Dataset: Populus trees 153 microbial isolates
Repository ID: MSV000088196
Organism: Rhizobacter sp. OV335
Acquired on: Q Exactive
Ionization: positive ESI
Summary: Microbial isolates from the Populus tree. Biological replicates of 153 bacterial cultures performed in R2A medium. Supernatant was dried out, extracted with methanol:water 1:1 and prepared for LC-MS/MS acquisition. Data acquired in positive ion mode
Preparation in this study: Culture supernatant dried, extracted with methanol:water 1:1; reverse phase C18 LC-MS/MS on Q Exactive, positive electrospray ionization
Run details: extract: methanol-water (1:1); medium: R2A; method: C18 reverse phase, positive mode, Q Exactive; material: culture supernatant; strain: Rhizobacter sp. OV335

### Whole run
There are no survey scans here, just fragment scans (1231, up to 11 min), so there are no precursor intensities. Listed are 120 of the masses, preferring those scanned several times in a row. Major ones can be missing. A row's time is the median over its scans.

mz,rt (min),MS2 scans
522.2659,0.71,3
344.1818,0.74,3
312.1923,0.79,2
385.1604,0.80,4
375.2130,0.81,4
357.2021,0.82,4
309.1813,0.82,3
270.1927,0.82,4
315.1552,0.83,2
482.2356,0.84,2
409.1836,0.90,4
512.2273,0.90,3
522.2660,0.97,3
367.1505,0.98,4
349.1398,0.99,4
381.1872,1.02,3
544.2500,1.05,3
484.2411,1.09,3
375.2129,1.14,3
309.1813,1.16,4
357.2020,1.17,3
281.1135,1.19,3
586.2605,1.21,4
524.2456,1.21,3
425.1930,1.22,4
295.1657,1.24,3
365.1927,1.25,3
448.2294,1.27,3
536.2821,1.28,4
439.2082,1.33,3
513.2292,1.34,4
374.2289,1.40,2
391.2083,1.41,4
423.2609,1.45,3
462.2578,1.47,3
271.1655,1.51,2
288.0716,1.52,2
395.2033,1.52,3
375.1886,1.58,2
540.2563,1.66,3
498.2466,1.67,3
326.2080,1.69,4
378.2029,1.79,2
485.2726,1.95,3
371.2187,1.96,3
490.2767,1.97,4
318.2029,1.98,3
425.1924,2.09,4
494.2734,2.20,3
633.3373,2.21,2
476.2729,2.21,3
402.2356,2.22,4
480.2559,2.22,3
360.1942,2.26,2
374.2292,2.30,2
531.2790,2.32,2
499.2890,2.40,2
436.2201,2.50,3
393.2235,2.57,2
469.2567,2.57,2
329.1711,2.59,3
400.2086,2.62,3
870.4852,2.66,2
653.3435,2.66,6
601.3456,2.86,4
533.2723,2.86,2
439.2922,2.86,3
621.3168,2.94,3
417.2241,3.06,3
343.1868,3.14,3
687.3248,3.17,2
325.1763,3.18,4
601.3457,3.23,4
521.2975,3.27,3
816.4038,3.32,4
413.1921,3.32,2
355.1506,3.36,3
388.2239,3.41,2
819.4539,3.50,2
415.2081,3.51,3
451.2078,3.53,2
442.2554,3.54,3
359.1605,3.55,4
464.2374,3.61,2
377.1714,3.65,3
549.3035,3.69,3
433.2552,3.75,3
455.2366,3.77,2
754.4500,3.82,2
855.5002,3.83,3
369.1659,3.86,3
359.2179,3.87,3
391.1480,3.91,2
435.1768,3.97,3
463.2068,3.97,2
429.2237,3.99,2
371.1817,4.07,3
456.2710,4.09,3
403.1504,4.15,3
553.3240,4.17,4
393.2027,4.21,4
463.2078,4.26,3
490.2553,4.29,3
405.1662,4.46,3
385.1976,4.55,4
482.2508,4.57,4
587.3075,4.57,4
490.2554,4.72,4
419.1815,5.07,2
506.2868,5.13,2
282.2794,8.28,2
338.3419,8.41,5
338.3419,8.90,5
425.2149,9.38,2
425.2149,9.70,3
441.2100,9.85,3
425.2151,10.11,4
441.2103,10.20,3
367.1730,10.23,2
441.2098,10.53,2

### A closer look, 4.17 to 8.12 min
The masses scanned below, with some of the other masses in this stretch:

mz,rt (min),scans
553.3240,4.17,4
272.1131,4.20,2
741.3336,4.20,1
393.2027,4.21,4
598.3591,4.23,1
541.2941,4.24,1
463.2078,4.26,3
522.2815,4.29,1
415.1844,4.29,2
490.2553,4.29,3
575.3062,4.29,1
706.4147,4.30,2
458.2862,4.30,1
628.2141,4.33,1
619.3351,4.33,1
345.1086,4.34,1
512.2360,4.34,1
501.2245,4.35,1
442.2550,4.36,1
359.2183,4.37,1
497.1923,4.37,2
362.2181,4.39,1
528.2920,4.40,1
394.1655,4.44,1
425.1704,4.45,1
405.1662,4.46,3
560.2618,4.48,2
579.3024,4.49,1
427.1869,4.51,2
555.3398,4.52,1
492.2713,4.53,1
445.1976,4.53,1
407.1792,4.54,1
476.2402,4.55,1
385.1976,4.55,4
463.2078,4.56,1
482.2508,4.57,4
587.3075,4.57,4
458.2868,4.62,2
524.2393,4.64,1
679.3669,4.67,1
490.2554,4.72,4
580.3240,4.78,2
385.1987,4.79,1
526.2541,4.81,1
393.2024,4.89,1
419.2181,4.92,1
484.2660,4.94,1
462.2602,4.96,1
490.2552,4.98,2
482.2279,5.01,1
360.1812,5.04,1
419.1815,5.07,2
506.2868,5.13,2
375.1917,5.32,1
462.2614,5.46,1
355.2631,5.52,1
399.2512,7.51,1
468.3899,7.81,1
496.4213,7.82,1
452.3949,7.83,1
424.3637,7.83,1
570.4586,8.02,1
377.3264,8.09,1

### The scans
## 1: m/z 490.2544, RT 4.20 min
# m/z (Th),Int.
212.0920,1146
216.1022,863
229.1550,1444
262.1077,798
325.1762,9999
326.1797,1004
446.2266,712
Ion C25H36N3O7+, likely [M+H]+ of C25H35N3O7; structure open. Confidence 0.77.
Peak formulas, by exact mass:
212.0920 C10H14NO4+
216.1022 C13H14NO2+
229.1550 C11H21N2O3+
262.1077 C14H16NO4+
325.1762 C16H25N2O5+

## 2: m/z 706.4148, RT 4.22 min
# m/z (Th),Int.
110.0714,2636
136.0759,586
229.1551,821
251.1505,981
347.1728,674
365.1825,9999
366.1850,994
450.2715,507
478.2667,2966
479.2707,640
Low-mass fragments fit 110.0714 C5H8N3+.

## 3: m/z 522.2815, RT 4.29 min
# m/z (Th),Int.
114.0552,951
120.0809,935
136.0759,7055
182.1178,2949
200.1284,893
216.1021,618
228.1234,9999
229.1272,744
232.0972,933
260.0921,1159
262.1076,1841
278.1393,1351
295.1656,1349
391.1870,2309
Ion C26H40N3O8+, likely [M+H]+ of C26H39N3O8; structure open. Confidence 0.88.
Peak formulas, by exact mass:
114.0552 C5H8NO2+
182.1178 C10H16NO2+
200.1284 C10H18NO3+
216.1021 C13H14NO2+
228.1234 C11H18NO4+
232.0972 C13H14NO3+
260.0921 C14H14NO4+
262.1076 C14H16NO4+
278.1393 C15H20NO4+
295.1656 C15H23N2O4+
391.1870 C20H27N2O6+

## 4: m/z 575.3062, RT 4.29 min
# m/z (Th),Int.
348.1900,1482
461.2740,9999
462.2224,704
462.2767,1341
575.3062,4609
Ion C27H44N4NaO8+, likely [M+Na]+ of C27H44N4O8; structure open. Confidence 0.89. Likely class: Polypeptides. Another ion of the same compound would help confirm this.
Peak formulas, by exact mass:
348.1900 C16H27N3NaO4+
461.2740 C22H38N4NaO5+
575.3062 C27H44N4NaO8+ (precursor)

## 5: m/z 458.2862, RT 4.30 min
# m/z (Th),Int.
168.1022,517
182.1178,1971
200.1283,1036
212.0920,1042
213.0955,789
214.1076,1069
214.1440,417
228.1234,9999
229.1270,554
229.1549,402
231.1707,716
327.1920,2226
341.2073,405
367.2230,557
Ion C22H40N3O7+, likely [M+H]+ of C22H39N3O7; structure open. Confidence 0.88. Likely class: Carboxylic acids and derivatives.
Peak formulas, by exact mass:
168.1022 C9H14NO2+
182.1178 C10H16NO2+
200.1283 C10H18NO3+
212.0920 C10H14NO4+
214.1076 C10H16NO4+
214.1440 C11H20NO3+
228.1234 C11H18NO4+
229.1549 C11H21N2O3+
231.1707 C11H23N2O3+
327.1920 C16H27N2O5+
341.2073 C17H29N2O5+
367.2230 C19H31N2O5+

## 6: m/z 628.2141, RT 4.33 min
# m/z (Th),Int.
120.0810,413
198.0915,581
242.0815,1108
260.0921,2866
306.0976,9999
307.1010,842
Tentative composition C30H34N3O12+. Another ion of the same compound would help confirm this. Confidence 0.60.
Peak formulas, by exact mass:
198.0915 C13H12NO+
242.0815 C14H12NO3+
260.0921 C14H14NO4+
306.0976 C15H16NO6+

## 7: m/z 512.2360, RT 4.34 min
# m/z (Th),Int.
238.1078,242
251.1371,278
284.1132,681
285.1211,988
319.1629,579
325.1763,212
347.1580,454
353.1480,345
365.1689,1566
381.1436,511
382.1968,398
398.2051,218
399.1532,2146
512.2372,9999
Appears at about the same time as scan 1, and together they fit one molecule, C25H35N3O7, as [M+H]+ there and [M+Na]+ here. That would make the ion C25H35N3NaO7+.
Peak formulas, by exact mass:
238.1078 C12H16NO4+
251.1371 C11H20N2NaO3+
284.1132 C13H18NO6+
285.1211 C14H18N2NaO3+
319.1629 C15H24N2NaO4+
325.1763 C16H25N2O5+
347.1580 C16H24N2NaO5+
353.1480 C18H22N2NaO4+
365.1689 C16H26N2NaO6+
381.1436 C19H22N2NaO5+
382.1968 C18H28N3O6+
398.2051 C20H29N3NaO4+
399.1532 C19H24N2NaO6+
512.2372 C25H35N3NaO7+ (precursor)

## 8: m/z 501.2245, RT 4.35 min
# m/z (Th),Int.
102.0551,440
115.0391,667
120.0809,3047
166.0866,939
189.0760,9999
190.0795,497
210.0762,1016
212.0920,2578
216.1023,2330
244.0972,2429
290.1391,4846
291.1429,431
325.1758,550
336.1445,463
Low-mass fragments fit 115.0391 C5H7O3+. Tentative formulas, best first: C26H33N2O8+, score 0.14.

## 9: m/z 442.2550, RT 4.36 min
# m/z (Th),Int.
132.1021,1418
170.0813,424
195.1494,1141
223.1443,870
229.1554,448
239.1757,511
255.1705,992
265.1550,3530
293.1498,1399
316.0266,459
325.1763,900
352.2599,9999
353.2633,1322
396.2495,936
Tentative composition C21H36N3O7+. Confidence 0.82.
Peak formulas, by exact mass:
132.1021 C6H14NO2+
170.0813 C8H12NO3+
195.1494 C11H19N2O+
223.1443 C12H19N2O2+
229.1554 C11H21N2O3+
239.1757 C13H23N2O2+
255.1705 C13H23N2O3+
265.1550 C14H21N2O3+
293.1498 C15H21N2O4+
325.1763 C16H25N2O5+
352.2599 C19H34N3O3+
396.2495 C20H34N3O5+

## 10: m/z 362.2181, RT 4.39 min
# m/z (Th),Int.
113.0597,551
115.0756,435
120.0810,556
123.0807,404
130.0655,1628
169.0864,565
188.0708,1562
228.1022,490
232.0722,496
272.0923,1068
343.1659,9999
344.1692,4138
Tentative composition C17H32NO7+. A better scan would help confirm this. Some main peaks are unassigned, so the spectrum may be mixed.

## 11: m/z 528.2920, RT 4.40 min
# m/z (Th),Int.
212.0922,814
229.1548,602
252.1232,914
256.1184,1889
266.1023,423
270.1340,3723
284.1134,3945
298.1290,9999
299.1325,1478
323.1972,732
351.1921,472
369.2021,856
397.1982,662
Tentative formulas, best first: C25H42N3O9+, score 0.15.

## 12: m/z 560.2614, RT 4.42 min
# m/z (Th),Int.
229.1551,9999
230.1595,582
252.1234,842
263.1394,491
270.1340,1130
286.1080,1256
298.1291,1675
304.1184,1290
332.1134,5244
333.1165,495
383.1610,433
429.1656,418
Ion C28H38N3O9+, likely [M+H]+ of C28H37N3O9; structure open. Confidence 0.89. Likely class: Carboxylic acids and derivatives.
Peak formulas, by exact mass:
229.1551 C11H21N2O3+
252.1234 C13H18NO4+
263.1394 C14H19N2O3+
270.1340 C13H20NO5+
286.1080 C16H16NO4+
298.1291 C14H20NO6+
304.1184 C16H18NO5+
332.1134 C17H18NO6+
383.1610 C21H23N2O5+
429.1656 C22H25N2O7+

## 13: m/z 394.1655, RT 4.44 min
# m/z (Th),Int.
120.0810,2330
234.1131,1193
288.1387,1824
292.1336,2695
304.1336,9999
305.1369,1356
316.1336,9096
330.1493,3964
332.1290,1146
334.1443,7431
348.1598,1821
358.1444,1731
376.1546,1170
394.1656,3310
Ion C23H24NO5+, likely [M+H]+ of C23H23NO5; structure open. Confidence 0.72.
Peak formulas, by exact mass:
234.1131 C13H16NO3+
288.1387 C20H18NO+
292.1336 C19H18NO2+
304.1336 C20H18NO2+
316.1336 C21H18NO2+
330.1493 C22H20NO2+
332.1290 C21H18NO3+
334.1443 C21H20NO3+
348.1598 C22H22NO3+
358.1444 C23H20NO3+
376.1546 C23H22NO4+
394.1656 C23H24NO5+ (precursor)

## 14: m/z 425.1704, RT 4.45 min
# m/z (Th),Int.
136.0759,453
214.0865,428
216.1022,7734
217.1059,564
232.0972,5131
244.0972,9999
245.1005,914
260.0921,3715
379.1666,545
The ion is C23H25N2O6+. Confidence 0.94.
Peak formulas, by exact mass:
214.0865 C13H12NO2+
216.1022 C13H14NO2+
232.0972 C13H14NO3+
244.0972 C14H14NO3+
260.0921 C14H14NO4+
379.1666 C22H23N2O4+

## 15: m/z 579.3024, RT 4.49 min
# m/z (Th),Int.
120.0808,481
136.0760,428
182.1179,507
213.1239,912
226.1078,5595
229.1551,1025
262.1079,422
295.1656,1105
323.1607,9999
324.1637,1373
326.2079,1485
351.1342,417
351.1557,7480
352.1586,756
Ion C28H43N4O9+, likely [M+H]+ of C28H42N4O9; structure open. Confidence 0.77.
Peak formulas, by exact mass:
182.1179 C10H16NO2+
213.1239 C10H17N2O3+
226.1078 C11H16NO4+
229.1551 C11H21N2O3+
262.1079 C14H16NO4+
295.1656 C15H23N2O4+
323.1607 C16H23N2O5+
326.2079 C16H28N3O4+
351.1557 C17H23N2O6+

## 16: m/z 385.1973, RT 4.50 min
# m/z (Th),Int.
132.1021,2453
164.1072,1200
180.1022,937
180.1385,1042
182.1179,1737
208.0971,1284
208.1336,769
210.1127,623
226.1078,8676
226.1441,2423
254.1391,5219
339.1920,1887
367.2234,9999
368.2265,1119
Ion C18H29N2O7+, likely [M+H]+ of C18H28N2O7; structure open. Confidence 0.83. Likely class: Carboxylic acids and derivatives.
Peak formulas, by exact mass:
132.1021 C6H14NO2+
164.1072 C10H14NO+
180.1022 C10H14NO2+
180.1385 C11H18NO+
182.1179 C10H16NO2+
208.0971 C11H14NO3+
208.1336 C12H18NO2+
210.1127 C11H16NO3+
226.1078 C11H16NO4+
226.1441 C12H20NO3+
254.1391 C13H20NO4+
339.1920 C17H27N2O5+

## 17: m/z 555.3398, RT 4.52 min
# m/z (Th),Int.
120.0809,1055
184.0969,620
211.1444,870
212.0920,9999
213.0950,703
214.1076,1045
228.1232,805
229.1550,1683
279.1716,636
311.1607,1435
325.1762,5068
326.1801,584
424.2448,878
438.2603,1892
Ion C27H47N4O8+, likely [M+H]+ of C27H46N4O8; structure open. Confidence 0.71.
Peak formulas, by exact mass:
184.0969 C9H14NO3+
211.1444 C11H19N2O2+
212.0920 C10H14NO4+
214.1076 C10H16NO4+
228.1232 C11H18NO4+
229.1550 C11H21N2O3+
279.1716 C15H23N2O3+
311.1607 C15H23N2O5+
325.1762 C16H25N2O5+
424.2448 C21H34N3O6+
438.2603 C22H36N3O6+

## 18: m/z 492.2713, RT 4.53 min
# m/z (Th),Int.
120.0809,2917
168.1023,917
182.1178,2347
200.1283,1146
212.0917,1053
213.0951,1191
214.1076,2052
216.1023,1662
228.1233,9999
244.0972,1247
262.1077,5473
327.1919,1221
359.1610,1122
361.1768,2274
Low-mass fragments fit 168.1023 C9H14NO2+. Tentative formulas, best first: C25H38N3O7+, score 0.14.

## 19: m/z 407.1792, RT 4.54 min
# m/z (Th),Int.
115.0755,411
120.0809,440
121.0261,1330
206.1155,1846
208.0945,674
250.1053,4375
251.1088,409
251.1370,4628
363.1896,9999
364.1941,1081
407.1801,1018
Comes out with scan 16, and together they fit one molecule, C18H28N2O7, as [M+H]+ there and [M+Na]+ here. That would make the ion C18H28N2NaO7+.
Peak formulas, by exact mass:
115.0755 C6H11O2+
121.0261 C5H6NaO2+
206.1155 C10H17NNaO2+
208.0945 C9H15NNaO3+
250.1053 C11H17NNaO4+
251.1370 C11H20N2NaO3+
363.1896 C17H28N2NaO5+
407.1801 C18H28N2NaO7+ (precursor)

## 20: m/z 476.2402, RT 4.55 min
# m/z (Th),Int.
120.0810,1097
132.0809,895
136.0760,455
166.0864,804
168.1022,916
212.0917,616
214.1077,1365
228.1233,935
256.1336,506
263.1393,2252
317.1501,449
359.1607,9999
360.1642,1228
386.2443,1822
Tentative composition C27H35NNaO5+. Another ion of the same compound would help confirm this. Confidence 0.54.
Peak formulas, by exact mass:
132.0809 C9H10N+
166.0864 C9H12NO2+
168.1022 C9H14NO2+
212.0917 C10H14NO4+
214.1077 C10H16NO4+
228.1233 C11H18NO4+
256.1336 C16H18NO2+
359.1607 C22H24NaO3+
386.2443 C25H33NNaO+

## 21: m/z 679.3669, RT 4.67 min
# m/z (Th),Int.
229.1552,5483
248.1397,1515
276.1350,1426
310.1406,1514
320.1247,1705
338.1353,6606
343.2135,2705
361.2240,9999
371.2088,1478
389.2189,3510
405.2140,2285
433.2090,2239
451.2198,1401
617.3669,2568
Not annotated.

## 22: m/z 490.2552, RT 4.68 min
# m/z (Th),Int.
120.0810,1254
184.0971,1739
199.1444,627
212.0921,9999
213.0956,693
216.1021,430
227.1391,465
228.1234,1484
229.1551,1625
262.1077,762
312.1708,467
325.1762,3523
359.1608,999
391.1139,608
Ion C25H36N3O7+, likely [M+H]+ of C25H35N3O7; structure open. Confidence 0.88.
Peak formulas, by exact mass:
184.0971 C9H14NO3+
199.1444 C10H19N2O2+
212.0921 C10H14NO4+
216.1021 C13H14NO2+
227.1391 C11H19N2O3+
228.1234 C11H18NO4+
229.1551 C11H21N2O3+
262.1077 C14H16NO4+
312.1708 C18H22N3O2+
325.1762 C16H25N2O5+
359.1608 C19H23N2O5+

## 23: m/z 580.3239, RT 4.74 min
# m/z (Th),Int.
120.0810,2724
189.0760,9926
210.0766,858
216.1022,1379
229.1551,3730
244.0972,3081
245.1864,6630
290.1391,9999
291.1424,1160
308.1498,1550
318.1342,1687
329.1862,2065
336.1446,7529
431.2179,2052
Tentative formulas, best first: C29H46N3O9+, score 0.63. Top candidate: [M+H]+ of C29H45N3O9. If C29H46N3O9+: peaks explained: 431.2179 C23H31N2O6+, 336.1446 C17H22NO6+, 329.1862 C19H25N2O3+, 318.1342 C17H20NO5+, 308.1498 C16H22NO5+, 290.1391 C16H20NO4+, 245.1864 C12H25N2O3+, 244.0972 C14H14NO3+, 229.1551 C11H21N2O3+, 216.1022 C13H14NO2+, 210.0766 C10H12NO4+, 189.0760 C8H13O5+.

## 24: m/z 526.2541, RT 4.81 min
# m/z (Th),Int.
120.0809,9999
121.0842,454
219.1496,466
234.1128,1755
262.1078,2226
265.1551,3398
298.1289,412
Ion C28H36N3O7+, likely [M+H]+ of C28H35N3O7; structure open. Confidence 0.79. Likely class: Carboxylic acids and derivatives.
Chance of each structure for C28H35N3O7 [M+H]+:
CC(C)C(NC(=O)C(Cc1ccccc1)NC(=O)C(Cc1ccccc1)NC(=O)CCCC(=O)O)C(=O)O (in silico) 10%
something else 90%
Peak formulas, by exact mass:
219.1496 C13H19N2O+
234.1128 C13H16NO3+
262.1078 C14H16NO4+
265.1551 C14H21N2O3+
298.1289 C14H20NO6+

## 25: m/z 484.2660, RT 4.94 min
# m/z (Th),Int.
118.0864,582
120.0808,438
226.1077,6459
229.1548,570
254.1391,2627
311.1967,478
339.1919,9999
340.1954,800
Low-mass fragments fit 118.0864 C5H12NO2+. Tentative formulas, best first: C23H38N3O8+, score 0.46.

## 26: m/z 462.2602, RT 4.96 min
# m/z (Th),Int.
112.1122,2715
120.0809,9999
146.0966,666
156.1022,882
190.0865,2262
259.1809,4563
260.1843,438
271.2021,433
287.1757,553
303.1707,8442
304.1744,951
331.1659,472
Ion C24H36N3O6+, likely [M+H]+ of C24H35N3O6; structure open. Confidence 0.87. Likely class: Carboxylic acids and derivatives.
Peak formulas, by exact mass:
112.1122 C7H14N+
146.0966 C10H12N+
156.1022 C8H14NO2+
190.0865 C11H12NO2+
259.1809 C16H23N2O+
271.2021 C14H27N2O3+
287.1757 C17H23N2O2+
303.1707 C17H23N2O3+
331.1659 C18H23N2O4+

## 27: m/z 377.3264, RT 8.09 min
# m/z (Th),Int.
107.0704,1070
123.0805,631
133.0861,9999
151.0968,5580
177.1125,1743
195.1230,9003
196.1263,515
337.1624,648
Ion C21H45O5+, likely [M+H]+ of C21H44O5; structure open. Confidence 0.96. Likely class: Organooxygen compounds.
Chance of each structure for C21H44O5 [M+H]+:
2-[2-[2-(2-tridecoxyethoxy)ethoxy]ethoxy]ethanol, CCCCCCCCCCCCCOCCOCCOCCOCCO 45%
2-[2-[2-[2-(11-methyldodecoxy)ethoxy]ethoxy]ethoxy]ethanol, CC(C)CCCCCCCCCCOCCOCCOCCOCCO 6%
something else 49%
Peak formulas, by exact mass:
107.0704 C4H11O3+
123.0805 C8H11O+
151.0968 C6H15O4+
195.1230 C8H19O5+

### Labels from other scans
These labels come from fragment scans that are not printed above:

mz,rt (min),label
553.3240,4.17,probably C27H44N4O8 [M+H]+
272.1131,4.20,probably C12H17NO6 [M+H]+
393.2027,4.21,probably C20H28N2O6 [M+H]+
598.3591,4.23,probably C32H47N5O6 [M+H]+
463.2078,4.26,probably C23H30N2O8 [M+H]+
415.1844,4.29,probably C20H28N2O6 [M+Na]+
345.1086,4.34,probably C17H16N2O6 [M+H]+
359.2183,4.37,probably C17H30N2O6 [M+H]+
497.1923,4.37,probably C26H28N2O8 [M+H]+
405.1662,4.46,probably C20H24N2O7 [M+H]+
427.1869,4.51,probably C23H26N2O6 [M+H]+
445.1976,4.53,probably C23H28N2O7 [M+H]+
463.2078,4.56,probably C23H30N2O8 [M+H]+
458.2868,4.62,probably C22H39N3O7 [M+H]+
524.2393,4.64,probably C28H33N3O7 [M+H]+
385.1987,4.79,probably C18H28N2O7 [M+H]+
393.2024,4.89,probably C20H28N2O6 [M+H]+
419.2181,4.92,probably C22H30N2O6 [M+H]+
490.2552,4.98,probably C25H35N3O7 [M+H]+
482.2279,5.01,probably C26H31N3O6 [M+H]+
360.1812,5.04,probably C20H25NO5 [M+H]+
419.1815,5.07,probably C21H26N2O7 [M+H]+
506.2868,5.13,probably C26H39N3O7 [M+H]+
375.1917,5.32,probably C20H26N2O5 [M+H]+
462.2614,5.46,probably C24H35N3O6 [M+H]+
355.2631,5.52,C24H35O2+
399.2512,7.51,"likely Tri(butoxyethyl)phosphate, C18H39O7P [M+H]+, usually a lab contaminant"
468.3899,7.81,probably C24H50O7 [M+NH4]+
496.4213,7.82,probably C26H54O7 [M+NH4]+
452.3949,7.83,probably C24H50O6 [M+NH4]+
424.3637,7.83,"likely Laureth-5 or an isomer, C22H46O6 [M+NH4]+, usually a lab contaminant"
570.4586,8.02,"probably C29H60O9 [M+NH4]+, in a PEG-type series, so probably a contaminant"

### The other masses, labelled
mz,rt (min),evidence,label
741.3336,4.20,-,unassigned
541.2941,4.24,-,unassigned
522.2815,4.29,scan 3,probably C26H39N3O8 [M+H]+
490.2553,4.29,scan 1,probably C25H35N3O7 [M+H]+
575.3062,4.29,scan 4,probably C27H44N4O8 [M+Na]+
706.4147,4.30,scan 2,unassigned
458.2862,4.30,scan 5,probably C22H39N3O7 [M+H]+
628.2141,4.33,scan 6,tentatively C30H34N3O12+
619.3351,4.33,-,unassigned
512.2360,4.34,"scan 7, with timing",probably [M+Na]+ of the molecule that gives 490.2553 (C25H35N3O7)
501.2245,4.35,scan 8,unassigned
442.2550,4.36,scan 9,tentatively C21H36N3O7+
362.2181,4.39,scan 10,tentatively C17H32NO7+ (the spectrum may be mixed)
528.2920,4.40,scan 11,unassigned
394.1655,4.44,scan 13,probably C23H23NO5 [M+H]+
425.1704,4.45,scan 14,C23H25N2O6+
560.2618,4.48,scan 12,probably C28H37N3O9 [M+H]+
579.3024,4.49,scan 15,probably C28H42N4O9 [M+H]+
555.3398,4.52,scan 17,probably C27H46N4O8 [M+H]+
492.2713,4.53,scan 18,unassigned
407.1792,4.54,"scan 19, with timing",probably [M+Na]+ of the molecule that gives 385.1976 (C18H28N2O7)
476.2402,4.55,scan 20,tentatively C27H35NNaO5+
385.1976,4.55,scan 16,probably C18H28N2O7 [M+H]+
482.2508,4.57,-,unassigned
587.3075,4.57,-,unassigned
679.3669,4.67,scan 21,unassigned
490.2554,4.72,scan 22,probably C25H35N3O7 [M+H]+
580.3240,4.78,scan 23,unassigned
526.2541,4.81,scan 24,probably C28H35N3O7 [M+H]+
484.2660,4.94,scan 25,unassigned
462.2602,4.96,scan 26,probably C24H35N3O6 [M+H]+
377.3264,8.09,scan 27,probably C21H44O5 [M+H]+

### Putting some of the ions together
- At 4.29 min, 2 masses probably come from one molecule, C25H35N3O7: 490.2553 [M+H]+ and 512.2360 [M+Na]+.
- At 4.55 min, 2 masses probably come from one molecule, C18H28N2O7: 385.1976 [M+H]+ and 407.1792 [M+Na]+.